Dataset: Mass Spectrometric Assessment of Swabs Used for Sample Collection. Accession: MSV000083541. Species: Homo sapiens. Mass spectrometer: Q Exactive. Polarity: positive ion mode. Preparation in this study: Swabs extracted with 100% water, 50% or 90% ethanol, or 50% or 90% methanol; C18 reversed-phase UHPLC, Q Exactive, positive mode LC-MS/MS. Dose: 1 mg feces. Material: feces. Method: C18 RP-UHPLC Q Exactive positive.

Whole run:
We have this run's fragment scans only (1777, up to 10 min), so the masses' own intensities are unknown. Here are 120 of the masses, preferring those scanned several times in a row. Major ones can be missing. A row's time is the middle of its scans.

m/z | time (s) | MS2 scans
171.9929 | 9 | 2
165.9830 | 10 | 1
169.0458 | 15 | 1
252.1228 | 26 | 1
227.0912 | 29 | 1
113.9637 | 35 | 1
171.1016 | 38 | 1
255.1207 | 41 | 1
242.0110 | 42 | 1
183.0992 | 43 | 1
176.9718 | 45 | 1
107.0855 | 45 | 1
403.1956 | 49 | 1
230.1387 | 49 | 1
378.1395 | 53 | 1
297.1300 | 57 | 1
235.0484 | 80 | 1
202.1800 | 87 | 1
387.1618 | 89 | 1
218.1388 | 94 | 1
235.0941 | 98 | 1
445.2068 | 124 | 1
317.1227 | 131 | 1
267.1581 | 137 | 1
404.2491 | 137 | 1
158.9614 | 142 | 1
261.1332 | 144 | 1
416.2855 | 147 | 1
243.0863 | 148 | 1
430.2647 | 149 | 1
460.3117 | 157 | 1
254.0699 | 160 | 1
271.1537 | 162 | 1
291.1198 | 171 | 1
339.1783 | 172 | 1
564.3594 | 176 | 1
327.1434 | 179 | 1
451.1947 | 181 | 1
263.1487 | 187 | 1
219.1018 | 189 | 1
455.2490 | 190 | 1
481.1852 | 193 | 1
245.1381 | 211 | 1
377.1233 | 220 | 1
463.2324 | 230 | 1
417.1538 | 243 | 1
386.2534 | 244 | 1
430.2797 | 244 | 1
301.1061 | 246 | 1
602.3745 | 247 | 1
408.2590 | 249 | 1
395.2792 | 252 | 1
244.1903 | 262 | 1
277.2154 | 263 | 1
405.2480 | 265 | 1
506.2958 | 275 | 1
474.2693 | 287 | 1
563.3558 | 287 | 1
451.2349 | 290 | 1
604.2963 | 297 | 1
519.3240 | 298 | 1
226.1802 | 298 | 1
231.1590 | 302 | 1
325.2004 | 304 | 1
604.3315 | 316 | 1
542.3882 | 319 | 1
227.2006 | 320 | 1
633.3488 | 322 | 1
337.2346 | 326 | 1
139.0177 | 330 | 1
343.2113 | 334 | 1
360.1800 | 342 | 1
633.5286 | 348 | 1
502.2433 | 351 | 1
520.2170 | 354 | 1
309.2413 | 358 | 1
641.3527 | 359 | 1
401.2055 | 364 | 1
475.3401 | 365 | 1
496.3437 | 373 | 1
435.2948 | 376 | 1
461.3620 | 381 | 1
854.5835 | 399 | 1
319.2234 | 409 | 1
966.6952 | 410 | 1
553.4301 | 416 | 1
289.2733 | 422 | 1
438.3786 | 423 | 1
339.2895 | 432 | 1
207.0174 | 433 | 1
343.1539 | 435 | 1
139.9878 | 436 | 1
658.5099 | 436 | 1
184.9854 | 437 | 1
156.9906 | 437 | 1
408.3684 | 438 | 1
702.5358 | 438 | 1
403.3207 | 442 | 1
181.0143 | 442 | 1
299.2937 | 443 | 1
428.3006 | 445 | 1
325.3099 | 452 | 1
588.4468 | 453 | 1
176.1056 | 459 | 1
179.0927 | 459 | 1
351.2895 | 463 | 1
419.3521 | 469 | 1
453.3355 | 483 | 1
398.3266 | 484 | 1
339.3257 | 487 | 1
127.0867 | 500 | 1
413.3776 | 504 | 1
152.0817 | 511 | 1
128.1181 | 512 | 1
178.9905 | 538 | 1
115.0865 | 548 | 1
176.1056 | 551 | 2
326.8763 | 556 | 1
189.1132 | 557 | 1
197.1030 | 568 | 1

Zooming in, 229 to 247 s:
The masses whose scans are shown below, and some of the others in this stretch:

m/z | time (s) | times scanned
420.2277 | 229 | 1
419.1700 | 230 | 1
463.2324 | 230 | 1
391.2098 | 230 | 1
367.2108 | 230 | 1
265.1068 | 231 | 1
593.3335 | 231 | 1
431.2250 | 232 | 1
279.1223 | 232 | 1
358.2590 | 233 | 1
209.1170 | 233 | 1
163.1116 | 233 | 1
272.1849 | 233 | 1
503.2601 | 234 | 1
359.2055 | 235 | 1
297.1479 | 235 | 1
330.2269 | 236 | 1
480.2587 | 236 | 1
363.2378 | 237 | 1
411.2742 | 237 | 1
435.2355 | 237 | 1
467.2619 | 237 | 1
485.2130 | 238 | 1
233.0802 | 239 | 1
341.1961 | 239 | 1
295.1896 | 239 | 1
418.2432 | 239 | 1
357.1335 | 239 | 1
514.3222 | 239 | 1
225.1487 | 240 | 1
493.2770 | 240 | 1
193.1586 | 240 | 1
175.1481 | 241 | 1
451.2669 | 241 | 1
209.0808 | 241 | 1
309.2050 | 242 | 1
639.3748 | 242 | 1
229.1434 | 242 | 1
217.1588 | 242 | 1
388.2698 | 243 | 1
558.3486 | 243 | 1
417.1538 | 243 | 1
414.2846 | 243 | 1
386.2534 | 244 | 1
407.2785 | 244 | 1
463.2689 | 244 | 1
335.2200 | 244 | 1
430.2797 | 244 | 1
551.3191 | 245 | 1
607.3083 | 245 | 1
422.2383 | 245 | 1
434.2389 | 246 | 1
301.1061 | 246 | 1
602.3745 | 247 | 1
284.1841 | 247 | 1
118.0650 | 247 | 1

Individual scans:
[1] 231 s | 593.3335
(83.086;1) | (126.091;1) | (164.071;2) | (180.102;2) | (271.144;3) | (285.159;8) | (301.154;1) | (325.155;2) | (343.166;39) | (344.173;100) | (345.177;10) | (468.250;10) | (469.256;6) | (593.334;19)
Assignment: Ion C33H45N4O6+, likely [M+H]+ of C33H44N4O6; structure open.
Annotated peaks:
- 285.159 C17H21N2O2+
- 343.166 C19H23N2O4+
- 344.173 C19H24N2O4+•
- 468.250 C26H34N3O5+
- 469.256 C28H37O6+
- 593.334 C33H45N4O6+ precursor
Ranked candidates for C33H44N4O6 [M+H]+:
- CCC1=C(C)C(Cc2[nH]c(C=C3N=C(CC4NC(=O)C(C)C4CC)C(C)=C3CCC(=O)O)c(CCC(=O)O)c2C)NC1=O (in silico) 16%
- other 84%

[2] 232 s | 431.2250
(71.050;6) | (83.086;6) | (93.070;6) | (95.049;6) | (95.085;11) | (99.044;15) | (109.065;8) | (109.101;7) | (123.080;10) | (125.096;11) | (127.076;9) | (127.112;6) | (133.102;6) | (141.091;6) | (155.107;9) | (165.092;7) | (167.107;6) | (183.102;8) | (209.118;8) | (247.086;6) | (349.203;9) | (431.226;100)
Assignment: By mass alone: 167.107 C10H15O2+, 155.107 C9H15O2+, 141.091 C8H13O2+, 133.102 C10H13+, 127.112 C8H15O+, 127.076 C7H11O2+, 125.096 C8H13O+, 109.101 C8H13+, 109.065 C7H9O+, 95.085 C7H11+, 95.049 C6H7O+, 93.070 C7H9+, 83.086 C6H11+, 71.050 C4H7O+. Tentative formulas, best first: C21H35O9+, score 0.30; C25H35O4S+, score 0.27. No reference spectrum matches.

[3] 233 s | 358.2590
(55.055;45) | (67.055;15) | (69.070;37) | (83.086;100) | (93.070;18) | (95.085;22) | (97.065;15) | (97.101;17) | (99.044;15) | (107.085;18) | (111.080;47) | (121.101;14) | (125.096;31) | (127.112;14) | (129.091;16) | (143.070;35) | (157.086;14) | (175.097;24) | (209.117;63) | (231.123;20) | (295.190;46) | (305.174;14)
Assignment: Best ion formula, uncertain: C19H36NO5+. This spectrum alone may not be enough to confirm it.
Annotated peaks:
- 55.055 C4H7+
- 67.055 C5H7+
- 69.070 C5H9+
- 83.086 C6H11+
- 93.070 C7H9+
- 95.085 C7H11+
- 97.065 C6H9O+
- 97.101 C7H13+
- 99.044 C5H7O2+
- 107.085 C8H11+
- 111.080 C7H11O+
- 121.101 C9H13+
- 125.096 C8H13O+
- 127.112 C8H15O+
- 129.091 C7H13O2+
- 143.070 C7H11O3+
- 157.086 C8H13O3+
- 175.097 C8H15O4+
- 231.123 C11H19O5+
- 295.190 C17H27O4+

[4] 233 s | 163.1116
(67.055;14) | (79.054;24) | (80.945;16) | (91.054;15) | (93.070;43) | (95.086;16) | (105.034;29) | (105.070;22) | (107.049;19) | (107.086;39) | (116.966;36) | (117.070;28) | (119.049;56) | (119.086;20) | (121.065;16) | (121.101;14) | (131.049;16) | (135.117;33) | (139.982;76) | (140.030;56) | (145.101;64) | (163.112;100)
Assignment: Ion formula C11H15O+; adduct and structure open.
Annotated peaks:
- 67.055 C5H7+ loss of C6H8O
- 79.054 C6H7+ loss of C5H8O
- 91.054 C7H7+ loss of C4H8O
- 93.070 C7H9+ loss of C4H6O
- 95.086 C7H11+ loss of C4H4O
- 105.034 C7H5O+ loss of C4H10
- 105.070 C8H9+ loss of C3H6O
- 107.049 C7H7O+ loss of C4H8
- 107.086 C8H11+ loss of C3H4O
- 117.070 C9H9+ loss of C2H6O
- 119.049 C8H7O+ loss of C3H8
- 119.086 C9H11+ loss of C2H4O
- 121.065 C8H9O+ loss of C3H6
- 121.101 C9H13+ loss of C2H2O
- 135.117 C10H15+ loss of CO
- 145.101 C11H13+ loss of H2O
- 163.112 C11H15O+ precursor

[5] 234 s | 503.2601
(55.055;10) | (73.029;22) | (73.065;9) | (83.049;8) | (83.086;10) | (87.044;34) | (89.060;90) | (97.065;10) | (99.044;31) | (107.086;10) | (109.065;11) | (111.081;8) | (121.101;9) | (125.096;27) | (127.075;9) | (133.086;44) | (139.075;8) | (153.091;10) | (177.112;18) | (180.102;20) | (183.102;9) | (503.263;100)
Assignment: By mass alone: 121.101 C9H13+, 111.081 C7H11O+, 107.086 C8H11+, 89.060 C4H9O2+, 87.044 C4H7O2+, 83.086 C6H11+, 73.065 C4H9O+, 73.029 C3H5O2+, 55.055 C4H7+. Tentative formulas, best first: C23H39N2O10+, score 0.28. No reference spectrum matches.

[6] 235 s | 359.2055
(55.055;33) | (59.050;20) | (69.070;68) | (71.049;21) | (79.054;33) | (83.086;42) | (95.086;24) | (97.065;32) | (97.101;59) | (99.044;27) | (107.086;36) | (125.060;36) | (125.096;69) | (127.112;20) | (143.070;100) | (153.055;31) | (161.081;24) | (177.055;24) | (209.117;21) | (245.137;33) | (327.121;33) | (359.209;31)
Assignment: Best ion formula, uncertain: C18H31O7+. This scan alone may not settle the call.
Annotated peaks:
- 55.055 C4H7+
- 59.050 C3H7O+
- 69.070 C5H9+
- 71.049 C4H7O+
- 79.054 C6H7+
- 83.086 C6H11+
- 95.086 C7H11+
- 97.065 C6H9O+
- 97.101 C7H13+
- 99.044 C5H7O2+
- 107.086 C8H11+
- 125.060 C7H9O2+
- 125.096 C8H13O+
- 127.112 C8H15O+
- 143.070 C7H11O3+
- 153.055 C8H9O3+
- 161.081 C7H13O4+
- 177.055 C10H9O3+
- 209.117 C12H17O3+
- 245.137 C12H21O5+
- 359.209 C18H31O7+ precursor

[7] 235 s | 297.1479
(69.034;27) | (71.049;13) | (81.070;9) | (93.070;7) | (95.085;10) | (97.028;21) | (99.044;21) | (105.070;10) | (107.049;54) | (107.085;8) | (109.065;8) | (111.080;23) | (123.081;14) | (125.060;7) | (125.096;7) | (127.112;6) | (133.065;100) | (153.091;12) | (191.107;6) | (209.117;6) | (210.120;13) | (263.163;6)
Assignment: Ion C19H21O3+, likely [M+H]+ of C19H20O3; structure open. This scan alone may not settle the call.
Annotated peaks:
- 69.034 C4H5O+
- 71.049 C4H7O+
- 81.070 C6H9+
- 93.070 C7H9+
- 95.085 C7H11+
- 97.028 C5H5O2+
- 99.044 C5H7O2+
- 105.070 C8H9+
- 107.049 C7H7O+
- 107.085 C8H11+
- 109.065 C7H9O+
- 111.080 C7H11O+
- 123.081 C8H11O+
- 125.060 C7H9O2+
- 125.096 C8H13O+
- 127.112 C8H15O+
- 133.065 C9H9O+
- 153.091 C9H13O2+
- 191.107 C12H15O2+
- 209.117 C12H17O3+ loss of C7H4

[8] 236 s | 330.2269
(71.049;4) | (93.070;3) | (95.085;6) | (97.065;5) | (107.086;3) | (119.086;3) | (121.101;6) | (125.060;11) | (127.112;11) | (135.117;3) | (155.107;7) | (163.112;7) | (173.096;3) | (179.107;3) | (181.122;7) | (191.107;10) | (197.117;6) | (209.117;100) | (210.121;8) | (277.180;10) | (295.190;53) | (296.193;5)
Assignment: Ion C17H32NO5+, likely [M+NH4]+ of C17H28O5; structure open. Some main peaks are unassigned, so the spectrum may be mixed.

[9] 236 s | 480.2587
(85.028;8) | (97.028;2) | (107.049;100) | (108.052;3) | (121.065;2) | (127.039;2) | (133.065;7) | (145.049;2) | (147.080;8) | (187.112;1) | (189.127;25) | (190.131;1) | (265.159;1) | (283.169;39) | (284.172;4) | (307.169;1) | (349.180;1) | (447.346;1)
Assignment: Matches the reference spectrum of 2-[1,7-bis(4-hydroxyphenyl)heptan-3-yloxy]-6-(hydroxymethyl)oxane-3,4,5-triol. Formula C25H34O8, ion [M+NH4]+, structure C1(O)C(CO)OC(OC(CCCCc2ccc(O)cc2)CCc2ccc(O)cc2)C(O)C1O. Stereochemistry is not determined. Compound class: Phenylpropanoids and polyketides > Diarylheptanoids.
Annotated peaks:
- 85.028 C4H5O2+
- 97.028 C5H5O2+
- 107.049 C7H7O+
- 121.065 C8H9O+
- 127.039 C6H7O3+
- 133.065 C9H9O+
- 145.049 C6H9O4+
- 147.080 C10H11O+
- 187.112 C13H15O+
- 189.127 C13H17O+
- 283.169 C19H23O2+

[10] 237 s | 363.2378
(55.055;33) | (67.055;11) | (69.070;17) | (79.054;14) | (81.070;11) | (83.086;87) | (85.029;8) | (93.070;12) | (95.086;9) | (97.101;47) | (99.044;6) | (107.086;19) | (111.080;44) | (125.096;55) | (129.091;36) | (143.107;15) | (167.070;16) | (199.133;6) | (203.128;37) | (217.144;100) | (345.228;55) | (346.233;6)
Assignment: Best ion formula, uncertain: C18H35O7+.
Annotated peaks:
- 55.055 C4H7+
- 67.055 C5H7+
- 69.070 C5H9+
- 79.054 C6H7+
- 81.070 C6H9+
- 83.086 C6H11+
- 85.029 C4H5O2+
- 93.070 C7H9+
- 95.086 C7H11+
- 97.101 C7H13+
- 99.044 C5H7O2+
- 107.086 C8H11+
- 111.080 C7H11O+
- 125.096 C8H13O+
- 129.091 C7H13O2+
- 143.107 C8H15O2+
- 167.070 C9H11O3+
- 199.133 C11H19O3+
- 203.128 C10H19O4+
- 217.144 C11H21O4+
- 345.228 C18H33O6+ loss of H2O

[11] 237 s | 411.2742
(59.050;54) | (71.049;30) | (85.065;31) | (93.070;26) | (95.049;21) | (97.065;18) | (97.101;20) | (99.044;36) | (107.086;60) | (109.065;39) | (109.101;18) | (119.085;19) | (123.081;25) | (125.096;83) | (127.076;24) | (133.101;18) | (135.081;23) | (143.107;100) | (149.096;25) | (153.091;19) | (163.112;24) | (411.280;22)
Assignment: Ion C23H39O6+, likely [M+H]+ of C23H38O6; structure open. This scan alone may not settle the call.
Annotated peaks:
- 59.050 C3H7O+
- 71.049 C4H7O+
- 85.065 C5H9O+
- 93.070 C7H9+
- 95.049 C6H7O+
- 97.065 C6H9O+
- 97.101 C7H13+
- 99.044 C5H7O2+
- 107.086 C8H11+
- 109.065 C7H9O+
- 109.101 C8H13+
- 119.085 C9H11+
- 123.081 C8H11O+
- 125.096 C8H13O+
- 127.076 C7H11O2+
- 133.101 C10H13+
- 135.081 C9H11O+
- 143.107 C8H15O2+
- 149.096 C10H13O+
- 153.091 C9H13O2+
- 163.112 C11H15O+

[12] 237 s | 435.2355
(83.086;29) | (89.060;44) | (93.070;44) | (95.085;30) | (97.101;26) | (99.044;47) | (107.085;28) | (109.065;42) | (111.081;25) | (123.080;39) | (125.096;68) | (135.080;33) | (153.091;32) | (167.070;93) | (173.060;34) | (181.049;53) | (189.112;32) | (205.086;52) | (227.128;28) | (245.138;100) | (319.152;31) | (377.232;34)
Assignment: Best ion formula, uncertain: C22H36NaO7+. This scan alone may not settle the call.
Annotated peaks:
- 83.086 C6H11+
- 89.060 C4H9O2+
- 93.070 C7H9+
- 95.085 C7H11+
- 97.101 C7H13+
- 99.044 C5H7O2+
- 107.085 C8H11+
- 109.065 C7H9O+
- 111.081 C7H11O+
- 123.080 C8H11O+
- 125.096 C8H13O+
- 135.080 C9H11O+
- 153.091 C9H13O2+
- 167.070 C9H11O3+
- 173.060 C11H9O2+
- 181.049 C9H9O4+
- 189.112 C9H17O4+
- 205.086 C12H13O3+
- 227.128 C12H19O4+
- 245.138 C12H21O5+
- 319.152 C16H24NaO5+

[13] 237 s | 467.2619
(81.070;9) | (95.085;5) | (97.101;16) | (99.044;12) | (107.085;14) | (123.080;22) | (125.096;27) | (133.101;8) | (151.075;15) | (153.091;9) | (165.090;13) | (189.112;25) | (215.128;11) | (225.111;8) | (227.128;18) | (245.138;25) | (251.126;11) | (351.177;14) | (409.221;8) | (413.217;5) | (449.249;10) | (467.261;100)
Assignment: Ion C23H40NaO8+, likely [M+Na]+ of C23H40O8; structure open. This scan alone may not settle the call.
Annotated peaks:
- 81.070 C6H9+
- 95.085 C7H11+
- 97.101 C7H13+
- 99.044 C5H7O2+
- 107.085 C8H11+
- 123.080 C8H11O+
- 125.096 C8H13O+
- 133.101 C10H13+
- 151.075 C9H11O2+
- 153.091 C9H13O2+
- 165.090 C10H13O2+
- 189.112 C9H17O4+
- 215.128 C11H19O4+
- 227.128 C12H19O4+
- 245.138 C12H21O5+
- 251.126 C12H20NaO4+
- 351.177 C17H28NaO6+
- 449.249 C23H38NaO7+ loss of H2O
- 467.261 C23H40NaO8+ precursor

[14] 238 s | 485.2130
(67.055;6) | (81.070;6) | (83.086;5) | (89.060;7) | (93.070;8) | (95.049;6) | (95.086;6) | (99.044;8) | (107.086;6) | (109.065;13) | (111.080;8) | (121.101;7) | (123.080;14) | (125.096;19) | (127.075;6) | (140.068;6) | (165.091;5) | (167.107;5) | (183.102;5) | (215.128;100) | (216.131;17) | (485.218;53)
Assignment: Comes out with scan 9, and together they fit one molecule, C25H34O8, as [M+NH4]+ there and [M+Na]+ here. Without that clue: By mass alone: 121.101 C9H13+, 109.065 C7H9O+, 107.086 C8H11+, 95.086 C7H11+, 95.049 C6H7O+, 93.070 C7H9+, 89.060 C4H9O2+, 83.086 C6H11+, 81.070 C6H9+, 67.055 C5H7+. No formula scored well. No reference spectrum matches.

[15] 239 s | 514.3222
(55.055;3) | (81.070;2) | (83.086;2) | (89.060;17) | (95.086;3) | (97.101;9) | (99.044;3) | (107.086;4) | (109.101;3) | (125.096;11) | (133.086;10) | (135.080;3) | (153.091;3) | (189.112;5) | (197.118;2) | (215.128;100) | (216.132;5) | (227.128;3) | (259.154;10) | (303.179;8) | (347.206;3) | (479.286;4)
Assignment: Ion C23H48NO11+, likely [M+NH4]+ of C23H44O11; structure open.
Annotated peaks:
- 89.060 C4H9O2+
- 97.101 C7H13+
- 107.086 C8H11+
- 125.096 C8H13O+
- 133.086 C6H13O3+
- 189.112 C9H17O4+
- 215.128 C11H19O4+
- 259.154 C13H23O5+
- 479.286 C23H43O10+ loss of H2O + NH3

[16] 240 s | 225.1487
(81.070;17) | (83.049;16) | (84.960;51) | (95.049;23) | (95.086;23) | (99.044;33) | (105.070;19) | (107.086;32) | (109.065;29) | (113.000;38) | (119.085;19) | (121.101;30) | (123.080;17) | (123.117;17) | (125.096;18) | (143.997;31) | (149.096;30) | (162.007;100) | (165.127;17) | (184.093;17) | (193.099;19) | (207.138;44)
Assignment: Ion C13H21O3+, likely [M+H]+ of C13H20O3; structure open.
Annotated peaks:
- 81.070 C6H9+
- 83.049 C5H7O+
- 95.049 C6H7O+
- 95.086 C7H11+
- 99.044 C5H7O2+
- 105.070 C8H9+
- 107.086 C8H11+
- 109.065 C7H9O+
- 119.085 C9H11+
- 121.101 C9H13+
- 123.080 C8H11O+
- 123.117 C9H15+
- 125.096 C8H13O+
- 149.096 C10H13O+ loss of C3H8O2
- 165.127 C11H17O+ loss of C2H4O2
- 207.138 C13H19O2+ loss of H2O

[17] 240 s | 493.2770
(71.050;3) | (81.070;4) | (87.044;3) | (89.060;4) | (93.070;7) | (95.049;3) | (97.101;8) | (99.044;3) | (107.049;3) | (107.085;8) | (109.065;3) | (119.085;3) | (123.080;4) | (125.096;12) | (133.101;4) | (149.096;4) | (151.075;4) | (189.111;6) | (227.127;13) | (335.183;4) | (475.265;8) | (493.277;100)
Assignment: Best ion formula, uncertain: C27H41O8+.
Annotated peaks:
- 71.050 C4H7O+
- 81.070 C6H9+
- 87.044 C4H7O2+
- 93.070 C7H9+
- 95.049 C6H7O+
- 97.101 C7H13+
- 99.044 C5H7O2+
- 107.049 C7H7O+
- 107.085 C8H11+
- 109.065 C7H9O+
- 119.085 C9H11+
- 123.080 C8H11O+
- 125.096 C8H13O+
- 133.101 C10H13+
- 149.096 C10H13O+
- 151.075 C9H11O2+
- 189.111 C9H17O4+
- 227.127 C12H19O4+
- 493.277 C27H41O8+ precursor

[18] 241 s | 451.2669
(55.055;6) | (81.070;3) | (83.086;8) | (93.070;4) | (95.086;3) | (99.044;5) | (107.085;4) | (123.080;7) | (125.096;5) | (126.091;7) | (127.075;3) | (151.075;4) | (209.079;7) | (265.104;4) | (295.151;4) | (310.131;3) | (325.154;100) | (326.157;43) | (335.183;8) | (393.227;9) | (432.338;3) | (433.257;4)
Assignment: By mass alone: 83.086 C6H11+, 55.055 C4H7+. No formula scored well. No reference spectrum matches.

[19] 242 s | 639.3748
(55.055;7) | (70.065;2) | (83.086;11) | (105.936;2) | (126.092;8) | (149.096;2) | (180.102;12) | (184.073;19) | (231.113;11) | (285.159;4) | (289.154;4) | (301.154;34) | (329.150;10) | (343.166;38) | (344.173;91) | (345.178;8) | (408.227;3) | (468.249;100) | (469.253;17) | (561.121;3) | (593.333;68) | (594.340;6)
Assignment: Best ion formula, uncertain: C35H51N4O7+. Class: Tetrapyrroles and derivatives.
Annotated peaks:
- 55.055 C4H7+
- 83.086 C6H11+
- 126.092 C7H12NO+
- 180.102 C10H14NO2+
- 231.113 C13H15N2O2+
- 285.159 C17H21N2O2+
- 301.154 C17H21N2O3+
- 329.150 C18H21N2O4+
- 343.166 C19H23N2O4+
- 344.173 C19H24N2O4+•
- 468.249 C26H34N3O5+
- 593.333 C33H45N4O6+ loss of C2H6O

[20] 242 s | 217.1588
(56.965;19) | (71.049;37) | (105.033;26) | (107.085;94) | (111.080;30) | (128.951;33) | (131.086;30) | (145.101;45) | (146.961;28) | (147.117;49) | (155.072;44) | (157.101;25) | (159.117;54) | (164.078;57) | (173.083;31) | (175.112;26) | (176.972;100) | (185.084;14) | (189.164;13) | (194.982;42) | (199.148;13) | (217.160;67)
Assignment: Ion formula C15H21O+; adduct and structure open.
Annotated peaks:
- 71.049 C4H7O+
- 105.033 C7H5O+
- 107.085 C8H11+
- 111.080 C7H11O+
- 131.086 C10H11+ loss of C5H10O
- 145.101 C11H13+ loss of C4H8O
- 147.117 C11H15+ loss of C4H6O
- 157.101 C12H13+ loss of C3H8O
- 159.117 C12H15+ loss of C3H6O
- 175.112 C12H15O+ loss of C3H6
- 189.164 C14H21+ loss of CO
- 199.148 C15H19+ loss of H2O
- 217.160 C15H21O+ precursor

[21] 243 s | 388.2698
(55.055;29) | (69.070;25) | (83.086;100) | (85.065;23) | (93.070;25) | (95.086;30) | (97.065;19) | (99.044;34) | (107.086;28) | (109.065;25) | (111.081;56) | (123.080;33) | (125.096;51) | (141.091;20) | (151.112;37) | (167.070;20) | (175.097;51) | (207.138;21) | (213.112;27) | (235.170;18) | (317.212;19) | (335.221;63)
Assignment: Tentative formulas, best first: C20H38NO6+, score 0.79. If C20H38NO6+: peaks explained: 335.221 C20H31O4+, 317.212 C20H29O3+, 213.112 C11H17O4+, 207.138 C13H19O2+, 175.097 C8H15O4+, 167.070 C9H11O3+, 151.112 C10H15O+, 141.091 C8H13O2+, 125.096 C8H13O+, 123.080 C8H11O+, 111.081 C7H11O+, 109.065 C7H9O+, 107.086 C8H11+, 99.044 C5H7O2+, 97.065 C6H9O+, 95.086 C7H11+, 93.070 C7H9+, 85.065 C5H9O+, 83.086 C6H11+, 69.070 C5H9+, 55.055 C4H7+. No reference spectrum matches.

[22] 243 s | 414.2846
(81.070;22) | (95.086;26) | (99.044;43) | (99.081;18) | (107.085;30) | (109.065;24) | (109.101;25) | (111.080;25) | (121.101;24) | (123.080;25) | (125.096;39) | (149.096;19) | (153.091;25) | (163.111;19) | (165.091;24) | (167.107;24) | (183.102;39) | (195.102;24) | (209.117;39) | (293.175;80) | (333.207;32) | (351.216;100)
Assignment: Best ion formula, uncertain: C22H40NO6+. This spectrum alone may not be enough to confirm it.
Annotated peaks:
- 81.070 C6H9+
- 95.086 C7H11+
- 99.044 C5H7O2+
- 99.081 C6H11O+
- 107.085 C8H11+
- 109.065 C7H9O+
- 109.101 C8H13+
- 111.080 C7H11O+
- 121.101 C9H13+
- 123.080 C8H11O+
- 125.096 C8H13O+
- 149.096 C10H13O+
- 153.091 C9H13O2+
- 163.111 C11H15O+
- 165.091 C10H13O2+
- 167.107 C10H15O2+
- 183.102 C10H15O3+
- 195.102 C11H15O3+
- 209.117 C12H17O3+
- 333.207 C20H29O4+
- 351.216 C20H31O5+
Ranked candidates for C22H36O6 [M+NH4]+:
- CC(C)(C)c1cc(CCC(=O)OCC(CO)(CO)CO)cc(C(C)(C)C)c1O 34%
- other 66%

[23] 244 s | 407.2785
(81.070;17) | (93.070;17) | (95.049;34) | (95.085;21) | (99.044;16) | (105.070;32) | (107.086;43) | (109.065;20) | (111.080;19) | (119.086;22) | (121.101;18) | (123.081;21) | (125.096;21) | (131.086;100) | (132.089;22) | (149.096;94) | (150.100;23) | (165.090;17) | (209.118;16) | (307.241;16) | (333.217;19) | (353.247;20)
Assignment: Ion C24H39O5+, likely [M+H]+ of C24H38O5; structure open.
Annotated peaks:
- 81.070 C6H9+
- 93.070 C7H9+
- 95.049 C6H7O+
- 95.085 C7H11+
- 99.044 C5H7O2+
- 105.070 C8H9+
- 107.086 C8H11+
- 109.065 C7H9O+
- 111.080 C7H11O+
- 119.086 C9H11+
- 121.101 C9H13+
- 123.081 C8H11O+
- 125.096 C8H13O+
- 131.086 C10H11+
- 149.096 C10H13O+
- 165.090 C10H13O2+
- 209.118 C12H17O3+
- 307.241 C23H31+
- 353.247 C24H33O2+ loss of 3 H2O
Ranked candidates for C24H38O5 [M+H]+:
- 3-alpha-7-beta-12-keto, CC(CCC(=O)O)C1CCC2C3C(O)CC4CC(O)CCC4(C)C3CC(=O)C12C 13%
- other 87%

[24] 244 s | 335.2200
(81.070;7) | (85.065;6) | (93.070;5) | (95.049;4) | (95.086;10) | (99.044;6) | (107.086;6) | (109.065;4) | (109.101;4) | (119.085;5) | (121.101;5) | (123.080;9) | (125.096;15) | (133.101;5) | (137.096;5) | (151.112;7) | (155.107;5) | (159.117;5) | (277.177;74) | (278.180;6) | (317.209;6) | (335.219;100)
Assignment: Ion C18H32NaO4+, likely [M+Na]+ of C18H32O4; structure open. This scan alone may not settle the call.
Annotated peaks:
- 81.070 C6H9+
- 85.065 C5H9O+
- 93.070 C7H9+
- 95.049 C6H7O+
- 95.086 C7H11+
- 99.044 C5H7O2+
- 107.086 C8H11+
- 109.065 C7H9O+
- 109.101 C8H13+
- 119.085 C9H11+
- 121.101 C9H13+
- 123.080 C8H11O+
- 125.096 C8H13O+
- 133.101 C10H13+
- 137.096 C9H13O+
- 151.112 C10H15O+
- 155.107 C9H15O2+
- 159.117 C12H15+
- 277.177 C15H26NaO3+ loss of C3H6O
- 317.209 C18H30NaO3+ loss of H2O
- 335.219 C18H32NaO4+ precursor

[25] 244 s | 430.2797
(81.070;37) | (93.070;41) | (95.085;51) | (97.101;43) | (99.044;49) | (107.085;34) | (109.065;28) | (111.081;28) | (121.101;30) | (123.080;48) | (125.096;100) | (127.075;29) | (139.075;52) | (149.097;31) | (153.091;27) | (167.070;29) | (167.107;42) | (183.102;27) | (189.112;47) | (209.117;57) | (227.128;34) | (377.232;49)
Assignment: Ion C22H40NO7+, likely [M+NH4]+ of C22H36O7; structure open.
Annotated peaks:
- 81.070 C6H9+
- 93.070 C7H9+
- 95.085 C7H11+
- 97.101 C7H13+
- 99.044 C5H7O2+
- 107.085 C8H11+
- 109.065 C7H9O+
- 111.081 C7H11O+
- 121.101 C9H13+
- 123.080 C8H11O+
- 125.096 C8H13O+
- 127.075 C7H11O2+
- 139.075 C8H11O2+
- 149.097 C10H13O+
- 153.091 C9H13O2+
- 167.070 C9H11O3+
- 167.107 C10H15O2+
- 183.102 C10H15O3+
- 189.112 C9H17O4+
- 209.117 C12H17O3+
- 227.128 C12H19O4+
- 377.232 C22H33O5+ loss of 2 H2O + NH3

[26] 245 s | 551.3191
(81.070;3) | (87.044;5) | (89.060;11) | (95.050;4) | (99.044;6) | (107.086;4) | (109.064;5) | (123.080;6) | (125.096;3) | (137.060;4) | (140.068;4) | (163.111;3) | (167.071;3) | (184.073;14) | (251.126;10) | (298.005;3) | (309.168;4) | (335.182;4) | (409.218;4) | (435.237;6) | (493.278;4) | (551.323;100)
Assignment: By mass alone: 107.086 C8H11+, 95.050 C6H7O+, 89.060 C4H9O2+, 87.044 C4H7O2+, 81.070 C6H9+. Tentative formulas, best first: C28H48NaO9+, score 0.13. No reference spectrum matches.

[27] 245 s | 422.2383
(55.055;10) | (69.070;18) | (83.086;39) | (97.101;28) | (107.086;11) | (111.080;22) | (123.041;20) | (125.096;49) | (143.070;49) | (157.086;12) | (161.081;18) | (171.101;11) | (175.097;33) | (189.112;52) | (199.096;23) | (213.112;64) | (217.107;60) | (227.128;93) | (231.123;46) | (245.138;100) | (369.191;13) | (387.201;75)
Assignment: Best ion formula, uncertain: C19H36NO9+.
Annotated peaks:
- 55.055 C4H7+
- 69.070 C5H9+
- 83.086 C6H11+
- 97.101 C7H13+
- 107.086 C8H11+
- 111.080 C7H11O+
- 125.096 C8H13O+
- 143.070 C7H11O3+
- 157.086 C8H13O3+
- 161.081 C7H13O4+
- 171.101 C9H15O3+
- 175.097 C8H15O4+
- 189.112 C9H17O4+
- 199.096 C10H15O4+
- 213.112 C11H17O4+
- 217.107 C10H17O5+
- 227.128 C12H19O4+
- 231.123 C11H19O5+
- 245.138 C12H21O5+
- 369.191 C19H29O7+ loss of 2 H2O + NH3
- 387.201 C19H31O8+ loss of H2O + NH3

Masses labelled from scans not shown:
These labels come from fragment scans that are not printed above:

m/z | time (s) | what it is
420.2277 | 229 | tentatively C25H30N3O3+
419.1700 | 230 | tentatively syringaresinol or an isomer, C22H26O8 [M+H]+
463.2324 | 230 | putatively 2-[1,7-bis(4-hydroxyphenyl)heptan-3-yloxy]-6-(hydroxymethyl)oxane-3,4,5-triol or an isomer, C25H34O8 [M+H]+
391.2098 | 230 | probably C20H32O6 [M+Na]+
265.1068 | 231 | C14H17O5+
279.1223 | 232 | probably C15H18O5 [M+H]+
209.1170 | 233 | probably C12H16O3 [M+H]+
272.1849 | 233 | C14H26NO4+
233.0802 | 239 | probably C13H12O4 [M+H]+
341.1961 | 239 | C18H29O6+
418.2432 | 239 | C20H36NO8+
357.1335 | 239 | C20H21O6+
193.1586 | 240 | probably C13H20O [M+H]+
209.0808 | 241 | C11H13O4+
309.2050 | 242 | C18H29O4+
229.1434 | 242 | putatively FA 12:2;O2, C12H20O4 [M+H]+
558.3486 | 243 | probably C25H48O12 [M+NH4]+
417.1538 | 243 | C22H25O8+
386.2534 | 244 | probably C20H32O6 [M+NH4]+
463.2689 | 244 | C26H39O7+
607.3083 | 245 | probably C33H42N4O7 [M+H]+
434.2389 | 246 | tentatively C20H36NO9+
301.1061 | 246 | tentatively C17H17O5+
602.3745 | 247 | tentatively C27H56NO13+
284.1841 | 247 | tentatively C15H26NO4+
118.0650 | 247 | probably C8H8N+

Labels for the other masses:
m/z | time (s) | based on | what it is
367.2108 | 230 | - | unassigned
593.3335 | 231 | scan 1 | probably C33H44N4O6 [M+H]+
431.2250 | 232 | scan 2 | unassigned
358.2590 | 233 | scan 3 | tentatively C19H36NO5+
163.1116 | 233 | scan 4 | C11H15O+
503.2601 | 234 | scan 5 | unassigned
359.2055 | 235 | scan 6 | tentatively C18H31O7+
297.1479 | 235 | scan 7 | probably C19H20O3 [M+H]+
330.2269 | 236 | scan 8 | probably C17H28O5 [M+NH4]+ (the spectrum may be mixed)
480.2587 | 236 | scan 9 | putatively 2-[1,7-bis(4-hydroxyphenyl)heptan-3-yloxy]-6-(hydroxymethyl)oxane-3,4,5-triol or an isomer, C25H34O8 [M+NH4]+
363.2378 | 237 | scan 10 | tentatively C18H35O7+
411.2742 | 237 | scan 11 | probably C23H38O6 [M+H]+
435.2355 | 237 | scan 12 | tentatively C22H36NaO7+
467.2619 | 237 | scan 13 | probably C23H40O8 [M+Na]+
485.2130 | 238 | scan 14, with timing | probably [M+Na]+ of the molecule that gives 480.2587 (C25H34O8)
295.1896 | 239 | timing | probably [M+H-H2O]+ of the molecule that gives 330.2269 (C17H28O5)
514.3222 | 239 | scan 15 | probably C23H44O11 [M+NH4]+
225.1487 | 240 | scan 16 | probably C13H20O3 [M+H]+
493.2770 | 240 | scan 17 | tentatively C27H41O8+
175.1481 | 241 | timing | probably [M+H-H2O]+ of the molecule that gives 193.1586 (C13H20O)
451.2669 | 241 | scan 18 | unassigned
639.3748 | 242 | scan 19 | tentatively C35H51N4O7+
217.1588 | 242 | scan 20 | C15H21O+
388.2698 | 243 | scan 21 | unassigned
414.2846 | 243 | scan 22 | tentatively C22H40NO6+
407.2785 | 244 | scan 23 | probably C24H38O5 [M+H]+
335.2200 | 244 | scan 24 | probably C18H32O4 [M+Na]+
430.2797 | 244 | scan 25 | probably C22H36O7 [M+NH4]+
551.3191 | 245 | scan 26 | unassigned
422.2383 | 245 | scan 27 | tentatively C19H36NO9+

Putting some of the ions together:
- At 236 s, 2 masses probably come from one molecule, C17H28O5: 330.2269 [M+NH4]+ and 295.1896 [M+H-H2O]+.
- At 236 s, 2 masses probably come from one molecule, putatively 2-[1,7-bis(4-hydroxyphenyl)heptan-3-yloxy]-6-(hydroxymethyl)oxane-3,4,5-triol or an isomer (C25H34O8): 480.2587 [M+NH4]+ and 485.2130 [M+Na]+.
- At 240 s, 2 masses probably come from one molecule, C13H20O: 193.1586 [M+H]+ and 175.1481 [M+H-H2O]+.